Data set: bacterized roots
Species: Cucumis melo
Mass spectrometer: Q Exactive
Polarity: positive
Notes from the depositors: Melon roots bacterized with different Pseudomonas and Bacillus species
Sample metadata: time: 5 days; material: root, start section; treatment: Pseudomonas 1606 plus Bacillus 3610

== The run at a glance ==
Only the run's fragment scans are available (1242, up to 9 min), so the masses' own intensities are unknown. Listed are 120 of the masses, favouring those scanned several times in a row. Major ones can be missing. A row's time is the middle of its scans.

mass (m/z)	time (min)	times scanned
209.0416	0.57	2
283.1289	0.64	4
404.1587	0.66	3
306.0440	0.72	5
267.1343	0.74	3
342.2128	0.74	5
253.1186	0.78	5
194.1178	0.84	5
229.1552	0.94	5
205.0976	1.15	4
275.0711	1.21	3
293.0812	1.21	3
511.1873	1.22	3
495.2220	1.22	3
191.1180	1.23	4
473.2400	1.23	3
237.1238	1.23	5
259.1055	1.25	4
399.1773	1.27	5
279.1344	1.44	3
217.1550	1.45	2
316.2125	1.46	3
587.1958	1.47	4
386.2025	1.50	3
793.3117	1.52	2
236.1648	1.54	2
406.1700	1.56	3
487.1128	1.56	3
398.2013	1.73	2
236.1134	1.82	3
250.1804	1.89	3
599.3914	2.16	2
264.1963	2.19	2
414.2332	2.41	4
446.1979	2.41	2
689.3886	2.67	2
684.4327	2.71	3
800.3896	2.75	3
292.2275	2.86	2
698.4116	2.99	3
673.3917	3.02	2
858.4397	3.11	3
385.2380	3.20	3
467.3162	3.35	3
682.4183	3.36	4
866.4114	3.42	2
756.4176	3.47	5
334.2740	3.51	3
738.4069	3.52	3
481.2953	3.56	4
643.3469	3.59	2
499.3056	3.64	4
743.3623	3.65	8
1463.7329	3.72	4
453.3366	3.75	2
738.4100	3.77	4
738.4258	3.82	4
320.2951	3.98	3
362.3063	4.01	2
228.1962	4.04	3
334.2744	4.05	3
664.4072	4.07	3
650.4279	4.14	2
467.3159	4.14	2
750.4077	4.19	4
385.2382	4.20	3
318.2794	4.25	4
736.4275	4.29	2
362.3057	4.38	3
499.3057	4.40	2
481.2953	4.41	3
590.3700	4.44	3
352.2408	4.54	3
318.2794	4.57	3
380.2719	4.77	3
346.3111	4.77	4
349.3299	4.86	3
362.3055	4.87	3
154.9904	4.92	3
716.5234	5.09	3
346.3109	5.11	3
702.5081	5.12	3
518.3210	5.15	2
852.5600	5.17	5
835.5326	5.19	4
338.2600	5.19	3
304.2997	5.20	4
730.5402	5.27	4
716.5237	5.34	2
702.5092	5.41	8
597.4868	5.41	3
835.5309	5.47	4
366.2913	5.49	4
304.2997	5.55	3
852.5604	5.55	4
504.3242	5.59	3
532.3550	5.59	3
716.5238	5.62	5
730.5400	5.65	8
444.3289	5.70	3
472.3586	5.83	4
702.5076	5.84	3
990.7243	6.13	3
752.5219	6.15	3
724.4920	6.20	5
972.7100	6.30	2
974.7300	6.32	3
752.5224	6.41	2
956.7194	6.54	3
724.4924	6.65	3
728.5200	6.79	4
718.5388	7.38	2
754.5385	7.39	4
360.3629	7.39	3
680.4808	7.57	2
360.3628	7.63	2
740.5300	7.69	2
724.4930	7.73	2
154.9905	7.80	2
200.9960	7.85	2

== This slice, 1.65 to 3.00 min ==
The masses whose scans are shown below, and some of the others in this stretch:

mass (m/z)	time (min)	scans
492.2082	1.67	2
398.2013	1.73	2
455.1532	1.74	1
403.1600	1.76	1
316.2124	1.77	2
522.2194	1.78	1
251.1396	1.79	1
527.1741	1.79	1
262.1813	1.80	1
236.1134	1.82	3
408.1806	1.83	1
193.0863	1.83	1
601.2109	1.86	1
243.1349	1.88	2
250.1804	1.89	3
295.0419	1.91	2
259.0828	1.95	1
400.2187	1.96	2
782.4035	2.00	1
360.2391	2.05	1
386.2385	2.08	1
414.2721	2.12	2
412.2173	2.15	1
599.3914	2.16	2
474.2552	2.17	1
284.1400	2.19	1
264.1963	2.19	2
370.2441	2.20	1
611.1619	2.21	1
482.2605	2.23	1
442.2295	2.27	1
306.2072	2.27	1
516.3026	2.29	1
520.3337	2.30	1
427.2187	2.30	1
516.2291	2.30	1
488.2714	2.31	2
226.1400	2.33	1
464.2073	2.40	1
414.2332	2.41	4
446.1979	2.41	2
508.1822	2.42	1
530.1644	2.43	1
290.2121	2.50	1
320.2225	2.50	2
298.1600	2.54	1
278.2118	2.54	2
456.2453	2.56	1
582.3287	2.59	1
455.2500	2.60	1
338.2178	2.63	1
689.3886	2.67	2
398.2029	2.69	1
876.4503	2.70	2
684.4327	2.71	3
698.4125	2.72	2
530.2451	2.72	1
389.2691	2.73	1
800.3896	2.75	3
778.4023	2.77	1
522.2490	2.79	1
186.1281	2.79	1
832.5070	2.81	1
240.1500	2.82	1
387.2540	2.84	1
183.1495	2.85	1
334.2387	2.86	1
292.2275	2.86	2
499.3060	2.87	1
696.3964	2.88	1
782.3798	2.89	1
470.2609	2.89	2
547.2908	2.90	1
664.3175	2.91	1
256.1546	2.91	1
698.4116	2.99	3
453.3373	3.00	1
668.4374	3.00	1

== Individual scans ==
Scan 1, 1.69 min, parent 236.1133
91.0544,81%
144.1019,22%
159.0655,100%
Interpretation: Ion formula C9H18NO6+; adduct and structure open. Estimated probability 1.00.
Peaks: 91.0544 = C7H7+ | 159.0655 = C7H11O4+ (loss of C2H7NO2)

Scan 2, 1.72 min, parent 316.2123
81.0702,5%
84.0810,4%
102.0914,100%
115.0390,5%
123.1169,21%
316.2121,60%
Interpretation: Likely formula C16H29NO5 ([M+H]+, ion C16H30NO5+). Estimated probability 0.91. Likely class: Fatty Acyls.
Peaks: 81.0702 = C6H9+ | 84.0810 = C5H10N+ | 102.0914 = C5H12NO+ | 115.0390 = C5H7O3+ | 123.1169 = C9H15+ | 316.2121 = precursor
Possible structures for C16H29NO5 [M+H]+ (probability): COC(=O)CCC(=O)OCCN1C(C)(C)CC(O)CC1(C)C, p=0.11 | CC1(C)CC(OC(=O)CCCC(=O)O)CC(C)(C)N1CCO (in silico), p=0.03 | COC(=O)CCC(=O)OC1CC(C)(C)N(CCO)C(C)(C)C1 (in silico), p=0.03 | other, p=0.83

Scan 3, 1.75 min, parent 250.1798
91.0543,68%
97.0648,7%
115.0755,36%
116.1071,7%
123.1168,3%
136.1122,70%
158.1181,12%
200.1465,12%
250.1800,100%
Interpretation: Ion formula C15H24NO2+; adduct and structure open. Estimated probability 0.99.
Peaks: 91.0543 = C7H7+ | 97.0648 = C6H9O+ | 115.0755 = C6H11O2+ | 116.1071 = C6H14NO+ | 123.1168 = C9H15+ | 136.1122 = C9H14N+ | 158.1181 = C8H16NO2+ (loss of C7H8) | 250.1800 = precursor
Possible structures for C15H24NO2 [M]+ (probability): C[N+](C)(CCCCCC(=O)O)Cc1ccccc1 (in silico), p=0.13 | other, p=0.87

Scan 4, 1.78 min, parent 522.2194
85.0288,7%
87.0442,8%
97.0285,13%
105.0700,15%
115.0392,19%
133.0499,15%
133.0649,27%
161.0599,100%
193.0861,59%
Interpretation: Likely formula C22H32O13 ([M+NH4]+, ion C22H36NO13+). Estimated probability 1.00. Likely class: Organooxygen compounds.
Peaks: 85.0288 = C4H5O2+ | 87.0442 = C4H7O2+ | 97.0285 = C5H5O2+ | 105.0700 = C8H9+ | 115.0392 = C5H7O3+ | 133.0499 = C5H9O4+ | 133.0649 = C9H9O+ | 161.0599 = C10H9O2+ | 193.0861 = C11H13O3+
Possible structures for C22H32O13 [M+NH4]+ (probability): Tinosinen, COc1cc(C=CCO)cc(OC)c1OC1OC(CO)C(O)C(OC2OCC(O)(CO)C2O)C1O, p=0.28 | COc1cc(C=CCO)cc(OC)c1OC1OC(CO)C(O)C(O)C1OC1OCC(O)(CO)C1O, p=0.19 | COc1cc(C=CCO)cc(OC2OC(CO)C(O)C(O)C2OC2OCC(O)(CO)C2O)c1OC, p=0.05 | COc1cc(C=CCO)cc(OC)c1OC1OCC(O)(COC2OC(CO)C(O)C(O)C2O)C1O, p=0.05 | COc1cc(C=CCO)cc(OC)c1OC1OC(COC2OCC(O)(CO)C2O)C(O)C(O)C1O, p=0.05 | other, p=0.38

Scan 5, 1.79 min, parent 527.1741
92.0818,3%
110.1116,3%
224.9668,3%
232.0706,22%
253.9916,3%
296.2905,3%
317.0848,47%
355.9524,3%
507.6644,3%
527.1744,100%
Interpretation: Appears at about the same time as scan 4, and together they fit one molecule, C22H32O13, as [M+NH4]+ there and [M+Na]+ here. The ion is then C22H32NaO13+.
Peaks: 232.0706 = C11H13NaO4+• | 317.0848 = C11H18NaO9+ | 527.1744 = precursor
Possible structures for C22H32O13 [M+Na]+ (probability): COc1cc(C=CCO)cc(OC)c1OC1OC(CO)C(O)C(O)C1OC1OCC(O)(CO)C1O, p=0.22 | Tinosinen, COc1cc(C=CCO)cc(OC)c1OC1OC(CO)C(O)C(OC2OCC(O)(CO)C2O)C1O, p=0.19 | COc1cc(C=CCO)cc(OC)c1OC1OCC(O)(COC2OC(CO)C(O)C(O)C2O)C1O, p=0.15 | COc1cc(C=CCO)cc(OC)c1OC1OC(COC2OCC(O)(CO)C2O)C(O)C(O)C1O, p=0.07 | COc1cc(C=CCO)cc(OC)c1OC1OC(CO)C(O)C(OC2OCC(O)(OC)C2O)C1O, p=0.06 | other, p=0.31

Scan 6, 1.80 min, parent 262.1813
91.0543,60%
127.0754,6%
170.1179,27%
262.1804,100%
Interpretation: Likely formula C16H24NO2 ([M]+, ion C16H24NO2+). Estimated probability 0.84.
Peaks: 91.0543 = C7H7+ | 127.0754 = C7H11O2+ | 170.1179 = C9H16NO2+ (loss of C7H8) | 262.1804 = precursor

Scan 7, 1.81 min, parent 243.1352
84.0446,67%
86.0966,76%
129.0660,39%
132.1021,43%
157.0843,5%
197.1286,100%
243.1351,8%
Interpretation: Likely formula C11H18N2O4 ([M+H]+, ion C11H19N2O4+). Estimated probability 0.83. Likely class: Carboxylic acids and derivatives.
Peaks: 84.0446 = C4H6NO+ | 86.0966 = C5H12N+ | 129.0660 = C5H9N2O2+ | 132.1021 = C6H14NO2+ | 197.1286 = C10H17N2O2+ (loss of CH2O2) | 243.1351 = precursor
Possible structures for C11H18N2O4 [M+H]+ (probability): 3-(5-butan-2-yl-3,6-dioxopiperazin-2-yl)propanoic acid, CCC(C)C1NC(=O)C(CCC(=O)O)NC1=O, p=0.05 | PyroglutamylIsoleucine, CCC(C)C(NC(=O)C1CCC(=O)N1)C(=O)O, p=0.05 | Pyroglutamylleucine, CC(C)CC(NC(=O)C1CCC(=O)N1)C(=O)O, p=0.05 | other, p=0.85

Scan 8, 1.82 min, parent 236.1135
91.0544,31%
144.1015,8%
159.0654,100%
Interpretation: Likely triacetin, CC(=O)OCC(COC(C)=O)OC(C)=O (C9H14O6, [M+NH4]+). Estimated probability 0.88.
Peaks: 91.0544 = C7H7+ | 159.0654 = C7H11O4+ (loss of C2H7NO2)
Possible structures for C9H14O6 [M+NH4]+ (probability): triacetin, CC(=O)OCC(COC(C)=O)OC(C)=O, p=0.88 | 1,1-diacetyloxypropan-2-yl acetate, CC(=O)OC(C)C(OC(C)=O)OC(C)=O, p=0.04 | other, p=0.08

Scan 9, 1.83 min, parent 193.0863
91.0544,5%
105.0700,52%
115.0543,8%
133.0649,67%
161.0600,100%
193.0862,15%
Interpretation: Ion formula C11H13O3+; adduct and structure open. Estimated probability 1.00. Likely class: Phenols.
Peaks: 91.0544 = C7H7+ | 105.0700 = C8H9+ (loss of C3H4O3) | 115.0543 = C9H7+ (loss of C2H6O3) | 133.0649 = C9H9O+ (loss of C2H4O2) | 161.0600 = C10H9O2+ (loss of CH4O) | 193.0862 = precursor

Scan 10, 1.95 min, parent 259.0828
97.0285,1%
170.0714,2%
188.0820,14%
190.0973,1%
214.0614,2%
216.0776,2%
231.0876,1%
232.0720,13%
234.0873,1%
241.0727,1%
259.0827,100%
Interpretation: Ion formula C12H11N4O3+; adduct and structure open. Estimated probability 0.99. Likely class: Pteridines and derivatives.
Peaks: 97.0285 = C5H5O2+ | 170.0714 = C10H8N3+ (loss of C2H3NO3) | 188.0820 = C10H10N3O+ (loss of C2HNO2) | 214.0614 = C11H8N3O2+ (loss of CH3NO) | 216.0776 = C11H10N3O2+ (loss of HNCO) | 231.0876 = C11H11N4O2+ (loss of CO) | 232.0720 = C11H10N3O3+ (loss of HCN) | 241.0727 = C12H9N4O2+ (loss of H2O) | 259.0827 = precursor

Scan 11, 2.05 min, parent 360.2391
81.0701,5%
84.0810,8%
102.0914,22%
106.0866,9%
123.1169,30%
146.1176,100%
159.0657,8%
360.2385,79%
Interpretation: Likely formula C18H33NO6 ([M+H]+, ion C18H34NO6+). Estimated probability 0.98.
Peaks: 81.0701 = C6H9+ | 84.0810 = C5H10N+ | 102.0914 = C5H12NO+ | 106.0866 = C4H12NO2+ | 123.1169 = C9H15+ | 146.1176 = C7H16NO2+ | 159.0657 = C7H11O4+ | 360.2385 = precursor
Possible structures for C18H33NO6 [M+H]+ (probability): COC(=O)CCC(=O)OC1CC(C)(C)N(OCC(C)(C)O)C(C)(C)C1, p=0.04 | CC(C)(O)CON1C(C)(C)CC(OC(=O)CCCC(=O)O)CC1(C)C, p=0.03 | CC1(C)CC(O)CC(C)(C)N1CCOCCOC(=O)CCCC(=O)O (in silico), p=0.03 | other, p=0.90

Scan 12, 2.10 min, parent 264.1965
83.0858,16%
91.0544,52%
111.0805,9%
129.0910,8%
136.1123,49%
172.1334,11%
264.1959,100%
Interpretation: Ion formula C16H26NO2+; adduct and structure open. Estimated probability 0.99.
Peaks: 83.0858 = C6H11+ | 91.0544 = C7H7+ | 111.0805 = C7H11O+ | 129.0910 = C7H13O2+ | 136.1123 = C9H14N+ | 172.1334 = C9H18NO2+ (loss of C7H8) | 264.1959 = precursor

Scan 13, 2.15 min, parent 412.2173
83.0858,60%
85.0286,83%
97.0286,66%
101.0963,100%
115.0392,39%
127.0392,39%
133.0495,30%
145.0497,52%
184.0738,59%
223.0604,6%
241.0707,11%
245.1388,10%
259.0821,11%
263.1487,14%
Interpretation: Best formula C17H30O10 as [M+NH4]+; not identified further.
Peaks: 83.0858 = C6H11+ | 85.0286 = C4H5O2+ | 97.0286 = C5H5O2+ | 101.0963 = C6H13O+ | 115.0392 = C5H7O3+ | 127.0392 = C6H7O3+ | 133.0495 = C5H9O4+ | 145.0497 = C6H9O4+ | 223.0604 = C11H11O5+ | 245.1388 = C12H21O5+ | 263.1487 = C12H23O6+

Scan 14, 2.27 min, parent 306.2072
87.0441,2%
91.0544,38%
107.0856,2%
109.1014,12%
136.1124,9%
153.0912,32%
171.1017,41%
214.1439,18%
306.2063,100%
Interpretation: Ion formula C18H28NO3+; adduct and structure open. Estimated probability 0.99. Likely class: Benzene and substituted derivatives.
Peaks: 87.0441 = C4H7O2+ | 91.0544 = C7H7+ | 107.0856 = C8H11+ | 109.1014 = C8H13+ | 136.1124 = C9H14N+ | 153.0912 = C9H13O2+ | 171.1017 = C9H15O3+ | 214.1439 = C11H20NO3+ (loss of C7H8) | 306.2063 = precursor

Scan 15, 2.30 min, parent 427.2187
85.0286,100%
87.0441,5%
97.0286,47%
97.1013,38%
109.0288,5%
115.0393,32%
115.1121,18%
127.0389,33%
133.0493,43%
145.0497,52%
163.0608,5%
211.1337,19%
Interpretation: Likely formula C18H34O11 ([M+H]+, ion C18H35O11+). Estimated probability 0.97. Likely class: Fatty Acyls.
Peaks: 85.0286 = C4H5O2+ | 87.0441 = C4H7O2+ | 97.0286 = C5H5O2+ | 97.1013 = C7H13+ | 109.0288 = C6H5O2+ | 115.0393 = C5H7O3+ | 115.1121 = C7H15O+ | 127.0389 = C6H7O3+ | 133.0493 = C5H9O4+ | 145.0497 = C6H9O4+ | 163.0608 = C6H11O5+ | 211.1337 = C12H19O3+

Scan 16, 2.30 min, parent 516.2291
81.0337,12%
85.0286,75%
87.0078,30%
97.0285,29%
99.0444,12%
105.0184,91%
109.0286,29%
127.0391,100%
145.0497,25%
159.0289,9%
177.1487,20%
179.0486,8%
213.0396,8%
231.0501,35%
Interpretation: Likely formula C20H34O14 ([M+NH4]+, ion C20H38NO14+). Estimated probability 0.99.
Peaks: 81.0337 = C5H5O+ | 85.0286 = C4H5O2+ | 87.0078 = C3H3O3+ | 97.0285 = C5H5O2+ | 99.0444 = C5H7O2+ | 105.0184 = C3H5O4+ | 109.0286 = C6H5O2+ | 127.0391 = C6H7O3+ | 145.0497 = C6H9O4+ | 159.0289 = C6H7O5+ | 177.1487 = C9H21O3+ | 179.0486 = C13H7O+ | 213.0396 = C9H9O6+ | 231.0501 = C9H11O7+

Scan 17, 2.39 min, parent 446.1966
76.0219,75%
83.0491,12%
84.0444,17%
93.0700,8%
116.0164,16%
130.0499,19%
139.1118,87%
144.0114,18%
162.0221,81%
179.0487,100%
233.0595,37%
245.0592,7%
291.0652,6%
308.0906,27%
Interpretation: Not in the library, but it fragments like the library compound (CC(C)=CCCC(C)=CCNC(CCC(=O)NC(CS)C(=O)NCC(=O)O)C(=O)O) offset by +1.9793 = +O -CH2. That gives C19H31N3O7S ([M+H]+). The formula is firmer than the structure.
Peaks: 76.0219 = C2H6NS+ | 83.0491 = C5H7O+ | 84.0444 = C4H6NO+ | 116.0164 = C4H6NOS+ | 130.0499 = C5H8NO3+ | 139.1118 = C9H15O+ | 144.0114 = C5H6NO2S+ | 162.0221 = C5H8NO3S+ | 291.0652 = C10H15N2O6S+ | 308.0906 = C10H18N3O6S+

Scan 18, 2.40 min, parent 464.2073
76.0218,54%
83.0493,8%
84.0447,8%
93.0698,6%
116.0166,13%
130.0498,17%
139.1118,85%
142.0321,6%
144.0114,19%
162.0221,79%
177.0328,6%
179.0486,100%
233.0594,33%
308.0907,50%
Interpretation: Likely formula C19H33N3O8S ([M+H]+, ion C19H34N3O8S+). Estimated probability 0.99. Likely class: Carboxylic acids and derivatives.
Peaks: 76.0218 = C2H6NS+ | 83.0493 = C5H7O+ | 84.0447 = C4H6NO+ | 93.0698 = C7H9+ | 116.0166 = C4H6NOS+ | 130.0498 = C5H8NO3+ | 139.1118 = C9H15O+ | 142.0321 = C6H8NOS+ | 144.0114 = C5H6NO2S+ | 162.0221 = C5H8NO3S+ | 308.0907 = C10H18N3O6S+
Possible structures for C19H33N3O8S [M+H]+ (probability): GSHNA, CCCCCC1OC(O)CC1SCC(NC(=O)CCC(N)C(=O)O)C(=O)NCC(=O)O, p=0.43 | 4-hydroxynonenal glutathione, CCCCCC(O)C(CC=O)SCC(NC(=O)CCC(N)C(=O)O)C(=O)NCC(=O)O, p=0.22 | CCCCCC(O)CC=C(O)NC(CCC(=O)NC(CS)C(=O)NCC(=O)O)C(=O)O, p=0.03 | other, p=0.32

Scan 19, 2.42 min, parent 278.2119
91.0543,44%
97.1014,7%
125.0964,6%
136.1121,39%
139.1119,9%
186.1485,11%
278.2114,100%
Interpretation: Ion formula C17H28NO2+; adduct and structure open. Estimated probability 1.00.
Peaks: 91.0543 = C7H7+ | 97.1014 = C7H13+ | 125.0964 = C8H13O+ | 136.1121 = C9H14N+ | 139.1119 = C9H15O+ | 186.1485 = C10H20NO2+ (loss of C7H8) | 278.2114 = precursor

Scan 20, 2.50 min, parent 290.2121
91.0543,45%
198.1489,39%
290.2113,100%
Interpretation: Likely formula C18H28NO2 ([M]+, ion C18H28NO2+). Estimated probability 0.85.
Peaks: 91.0543 = C7H7+ | 198.1489 = C11H20NO2+ (loss of C7H8) | 290.2113 = precursor
Possible structures for C18H28NO2 [M]+ (probability): C=CC(=O)OCCCCCC[N+](C)(C)Cc1ccccc1 (in silico), p=0.20 | other, p=0.80

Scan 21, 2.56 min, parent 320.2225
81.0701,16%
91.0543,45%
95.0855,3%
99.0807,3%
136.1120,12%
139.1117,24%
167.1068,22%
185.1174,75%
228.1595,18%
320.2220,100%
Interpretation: Ion formula C19H30NO3+; adduct and structure open. Estimated probability 1.00.
Peaks: 81.0701 = C6H9+ | 91.0543 = C7H7+ | 95.0855 = C7H11+ | 99.0807 = C6H11O+ | 136.1120 = C9H14N+ | 139.1117 = C9H15O+ | 167.1068 = C10H15O2+ | 185.1174 = C10H17O3+ | 228.1595 = C12H22NO3+ (loss of C7H8) | 320.2220 = precursor

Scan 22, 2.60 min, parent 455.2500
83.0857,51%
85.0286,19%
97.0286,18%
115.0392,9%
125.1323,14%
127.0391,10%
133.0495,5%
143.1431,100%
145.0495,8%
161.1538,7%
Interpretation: Ion formula C20H39O11+; adduct and structure open. Estimated probability 0.94. Likely class: Fatty Acyls.
Peaks: 83.0857 = C6H11+ | 85.0286 = C4H5O2+ | 97.0286 = C5H5O2+ | 115.0392 = C5H7O3+ | 125.1323 = C9H17+ | 127.0391 = C6H7O3+ | 133.0495 = C5H9O4+ | 143.1431 = C9H19O+ | 145.0495 = C6H9O4+ | 161.1538 = C9H21O2+

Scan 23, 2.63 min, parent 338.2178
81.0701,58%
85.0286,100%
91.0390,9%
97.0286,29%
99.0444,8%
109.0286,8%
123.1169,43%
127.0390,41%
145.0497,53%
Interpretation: Likely formula C15H28O7 ([M+NH4]+, ion C15H32NO7+). Estimated probability 0.99.
Peaks: 81.0701 = C6H9+ | 85.0286 = C4H5O2+ | 91.0390 = C3H7O3+ | 97.0286 = C5H5O2+ | 99.0444 = C5H7O2+ | 109.0286 = C6H5O2+ | 123.1169 = C9H15+ | 127.0390 = C6H7O3+ | 145.0497 = C6H9O4+

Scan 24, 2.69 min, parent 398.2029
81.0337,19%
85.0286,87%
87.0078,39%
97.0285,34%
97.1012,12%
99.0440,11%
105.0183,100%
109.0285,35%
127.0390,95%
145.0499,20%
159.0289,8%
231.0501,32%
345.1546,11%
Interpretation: Likely formula C16H28O10 ([M+NH4]+, ion C16H32NO10+). Estimated probability 0.98.
Peaks: 81.0337 = C5H5O+ | 85.0286 = C4H5O2+ | 87.0078 = C3H3O3+ | 97.0285 = C5H5O2+ | 97.1012 = C7H13+ | 99.0440 = C5H7O2+ | 105.0183 = C3H5O4+ | 109.0285 = C6H5O2+ | 127.0390 = C6H7O3+ | 145.0499 = C6H9O4+ | 159.0289 = C6H7O5+ | 345.1546 = C16H25O8+ (loss of 2 H2O + NH3)

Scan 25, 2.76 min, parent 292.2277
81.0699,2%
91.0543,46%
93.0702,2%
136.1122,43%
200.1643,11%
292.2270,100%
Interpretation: Likely formula C18H30NO2 ([M]+, ion C18H30NO2+). Estimated probability 0.73.
Peaks: 81.0699 = C6H9+ | 91.0543 = C7H7+ | 93.0702 = C7H9+ | 136.1122 = C9H14N+ | 200.1643 = C11H22NO2+ (loss of C7H8) | 292.2270 = precursor

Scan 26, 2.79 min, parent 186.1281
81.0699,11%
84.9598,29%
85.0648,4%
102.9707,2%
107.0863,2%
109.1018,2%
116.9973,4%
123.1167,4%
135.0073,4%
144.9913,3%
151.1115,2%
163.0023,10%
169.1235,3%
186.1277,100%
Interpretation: Fragments with one fitting formula: 107.0863 C8H11+, 81.0699 C6H9+.

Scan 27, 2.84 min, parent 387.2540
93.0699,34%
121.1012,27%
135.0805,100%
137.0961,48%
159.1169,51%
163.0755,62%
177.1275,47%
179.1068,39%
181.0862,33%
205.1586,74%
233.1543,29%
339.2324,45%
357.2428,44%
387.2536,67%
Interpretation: Ion formula C24H35O4+; adduct and structure open. Estimated probability 0.99.
Peaks: 93.0699 = C7H9+ | 135.0805 = C9H11O+ | 137.0961 = C9H13O+ | 159.1169 = C12H15+ | 163.0755 = C10H11O2+ | 177.1275 = C12H17O+ | 179.1068 = C11H15O2+ | 181.0862 = C10H13O3+ | 205.1586 = C14H21O+ | 233.1543 = C15H21O2+ | 339.2324 = C23H31O2+ (loss of CH4O2) | 357.2428 = C23H33O3+ (loss of CH2O) | 387.2536 = precursor

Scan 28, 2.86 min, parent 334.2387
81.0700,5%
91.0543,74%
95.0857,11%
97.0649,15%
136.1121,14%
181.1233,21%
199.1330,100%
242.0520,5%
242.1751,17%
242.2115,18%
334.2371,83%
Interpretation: Ion formula C20H32NO3+; adduct and structure open. Estimated probability 1.00.
Peaks: 81.0700 = C6H9+ | 91.0543 = C7H7+ | 95.0857 = C7H11+ | 97.0649 = C6H9O+ | 136.1121 = C9H14N+ | 181.1233 = C11H17O2+ | 199.1330 = C11H19O3+ | 242.1751 = C13H24NO3+ (loss of C7H8) | 242.2115 = C14H28NO2+ (loss of C6H4O) | 334.2371 = precursor
Possible structures for C20H32NO3 [M]+ (probability): C[N+](C)(CCCCC(=O)CCCCCC(=O)O)Cc1ccccc1 (in silico), p=0.11 | other, p=0.89

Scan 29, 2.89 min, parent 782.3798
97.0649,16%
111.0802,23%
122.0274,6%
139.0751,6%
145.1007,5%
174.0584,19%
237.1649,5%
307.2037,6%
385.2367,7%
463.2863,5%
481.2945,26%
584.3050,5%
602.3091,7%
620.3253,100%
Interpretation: Likely formula C39H59NO13S ([M+H]+, ion C39H60NO13S+). Estimated probability 0.79. Likely class: Steroids and steroid derivatives.
Peaks: 97.0649 = C6H9O+ | 111.0802 = C7H11O+ | 122.0274 = C3H8NO2S+ | 139.0751 = C8H11O2+ | 145.1007 = C11H13+ | 174.0584 = C7H12NO2S+ | 237.1649 = C18H21+ | 385.2367 = C24H33O4+ | 481.2945 = C30H41O5+ | 620.3253 = C33H50NO8S+

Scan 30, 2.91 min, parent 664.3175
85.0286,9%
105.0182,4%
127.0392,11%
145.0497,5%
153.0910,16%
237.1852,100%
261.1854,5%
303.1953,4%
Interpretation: Ranked ion formulas (unconfirmed): C30H50NO15+, score 0.60. If right, neutral C30H46O15, [M+NH4]+. Assuming C30H50NO15+: assigned ions: 303.1953 C19H27O3+, 261.1854 C17H25O2+, 237.1852 C15H25O2+, 153.0910 C9H13O2+, 145.0497 C6H9O4+, 127.0392 C6H7O3+, 105.0182 C3H5O4+, 85.0286 C4H5O2+.

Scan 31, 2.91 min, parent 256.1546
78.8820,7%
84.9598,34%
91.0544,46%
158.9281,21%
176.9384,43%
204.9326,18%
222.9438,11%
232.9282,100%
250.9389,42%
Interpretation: Reads as inorganic or metal-containing ion. Estimated probability 0.80.

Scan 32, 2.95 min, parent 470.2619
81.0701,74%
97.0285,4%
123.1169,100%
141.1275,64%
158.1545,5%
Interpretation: Tentative composition C20H40NO11+. Estimated probability 0.73.
Peaks: 81.0701 = C6H9+ | 97.0285 = C5H5O2+ | 123.1169 = C9H15+ | 141.1275 = C9H17O+ | 158.1545 = C9H20NO+

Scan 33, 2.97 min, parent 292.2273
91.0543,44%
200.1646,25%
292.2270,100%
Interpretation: Likely formula C18H30NO2 ([M]+, ion C18H30NO2+). Estimated probability 0.86. Likely class: Benzene and substituted derivatives.
Peaks: 91.0543 = C7H7+ | 200.1646 = C11H22NO2+ (loss of C7H8) | 292.2270 = precursor
Possible structures (probability): C[N+](C)(CCCCCCCCC(=O)O)Cc1ccccc1 as [M]+ (in silico), p=0.16 | 11-(benzylamino)undecanoic acid, O=C(O)CCCCCCCCCCNCc1ccccc1 as [M+H]+, p=0.04 | other, p=0.80

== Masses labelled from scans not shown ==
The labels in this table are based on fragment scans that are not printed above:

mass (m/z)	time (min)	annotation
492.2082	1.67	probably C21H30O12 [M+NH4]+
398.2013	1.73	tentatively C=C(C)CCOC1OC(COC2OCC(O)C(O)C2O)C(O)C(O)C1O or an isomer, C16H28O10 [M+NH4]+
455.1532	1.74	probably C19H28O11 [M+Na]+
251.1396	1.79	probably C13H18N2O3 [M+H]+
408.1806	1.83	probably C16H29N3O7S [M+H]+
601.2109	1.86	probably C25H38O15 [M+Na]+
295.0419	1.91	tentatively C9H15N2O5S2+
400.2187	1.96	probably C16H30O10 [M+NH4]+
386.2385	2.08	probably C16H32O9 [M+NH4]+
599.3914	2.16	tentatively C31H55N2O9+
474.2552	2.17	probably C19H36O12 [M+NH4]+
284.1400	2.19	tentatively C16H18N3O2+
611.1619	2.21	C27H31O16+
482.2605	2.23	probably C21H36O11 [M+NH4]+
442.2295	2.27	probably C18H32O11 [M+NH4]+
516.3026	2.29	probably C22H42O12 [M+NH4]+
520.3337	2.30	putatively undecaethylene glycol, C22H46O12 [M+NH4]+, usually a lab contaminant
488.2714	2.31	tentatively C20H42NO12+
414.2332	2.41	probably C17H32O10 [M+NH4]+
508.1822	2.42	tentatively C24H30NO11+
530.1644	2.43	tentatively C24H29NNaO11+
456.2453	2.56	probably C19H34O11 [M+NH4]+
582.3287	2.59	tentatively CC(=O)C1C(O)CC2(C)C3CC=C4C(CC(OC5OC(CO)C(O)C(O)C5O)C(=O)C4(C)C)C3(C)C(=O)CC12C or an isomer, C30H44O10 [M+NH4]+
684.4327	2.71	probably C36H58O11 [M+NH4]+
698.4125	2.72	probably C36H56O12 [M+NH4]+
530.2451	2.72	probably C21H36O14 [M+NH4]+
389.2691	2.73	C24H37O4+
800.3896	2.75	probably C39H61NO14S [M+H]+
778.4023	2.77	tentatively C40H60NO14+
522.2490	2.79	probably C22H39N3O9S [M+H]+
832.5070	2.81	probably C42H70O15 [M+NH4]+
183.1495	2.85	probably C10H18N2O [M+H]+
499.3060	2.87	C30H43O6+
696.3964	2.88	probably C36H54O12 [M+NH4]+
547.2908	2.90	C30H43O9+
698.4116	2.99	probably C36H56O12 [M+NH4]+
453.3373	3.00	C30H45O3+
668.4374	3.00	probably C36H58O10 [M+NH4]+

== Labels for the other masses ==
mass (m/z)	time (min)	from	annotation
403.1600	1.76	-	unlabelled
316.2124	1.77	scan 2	probably C16H29NO5 [M+H]+
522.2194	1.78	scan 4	probably C22H32O13 [M+NH4]+
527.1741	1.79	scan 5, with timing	probably [M+Na]+ of the molecule that gives 522.2194 (C22H32O13)
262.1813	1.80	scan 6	probably C16H24NO2 [M]+
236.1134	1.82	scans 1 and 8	likely triacetin, C9H14O6 [M+NH4]+
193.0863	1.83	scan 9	C11H13O3+
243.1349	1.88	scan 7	probably C11H18N2O4 [M+H]+
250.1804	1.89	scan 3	C15H24NO2+
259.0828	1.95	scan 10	C12H11N4O3+
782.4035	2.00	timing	probably [2M+NH4]+ of the molecule that gives 400.2187 (C16H30O10)
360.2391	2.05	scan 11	probably C18H33NO6 [M+H]+
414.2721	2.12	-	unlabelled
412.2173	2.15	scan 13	probably C17H30O10 [M+NH4]+
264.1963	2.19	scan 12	C16H26NO2+
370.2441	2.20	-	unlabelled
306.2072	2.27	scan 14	C18H28NO3+
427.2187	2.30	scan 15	probably C18H34O11 [M+H]+
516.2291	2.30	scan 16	probably C20H34O14 [M+NH4]+
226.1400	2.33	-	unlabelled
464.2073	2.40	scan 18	probably C19H33N3O8S [M+H]+
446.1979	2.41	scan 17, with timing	probably [M+H-H2O]+ of the molecule that gives 464.2073 (C19H33N3O8S)
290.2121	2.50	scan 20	probably C18H28NO2 [M]+
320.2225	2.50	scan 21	C19H30NO3+
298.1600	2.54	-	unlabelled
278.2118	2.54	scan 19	C17H28NO2+
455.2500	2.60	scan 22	C20H39O11+
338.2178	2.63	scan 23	probably C15H28O7 [M+NH4]+
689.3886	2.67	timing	probably [M+Na]+ of the molecule that gives 684.4327 (C36H58O11)
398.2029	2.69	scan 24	probably C16H28O10 [M+NH4]+
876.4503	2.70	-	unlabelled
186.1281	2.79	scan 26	unlabelled
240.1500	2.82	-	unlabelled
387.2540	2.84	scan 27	C24H35O4+
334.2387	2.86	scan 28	C20H32NO3+
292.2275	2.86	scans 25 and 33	probably C18H30NO2 [M]+
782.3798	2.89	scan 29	probably C39H59NO13S [M+H]+
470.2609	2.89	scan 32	tentatively C20H40NO11+
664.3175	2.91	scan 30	unlabelled
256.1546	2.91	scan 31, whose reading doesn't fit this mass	unlabelled

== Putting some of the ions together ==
- At 1.78 min, 2 masses probably come from one molecule, C22H32O13: 522.2194 [M+NH4]+ and 527.1741 [M+Na]+.
- At 1.96 min, 2 masses probably come from one molecule, C16H30O10: 400.2187 [M+NH4]+ and 782.4035 [2M+NH4]+.
- At 2.40 min, 2 masses probably come from one molecule, C19H33N3O8S: 464.2073 [M+H]+ and 446.1979 [M+H-H2O]+.
- At 2.71 min, 2 masses probably come from one molecule, C36H58O11: 684.4327 [M+NH4]+ and 689.3886 [M+Na]+.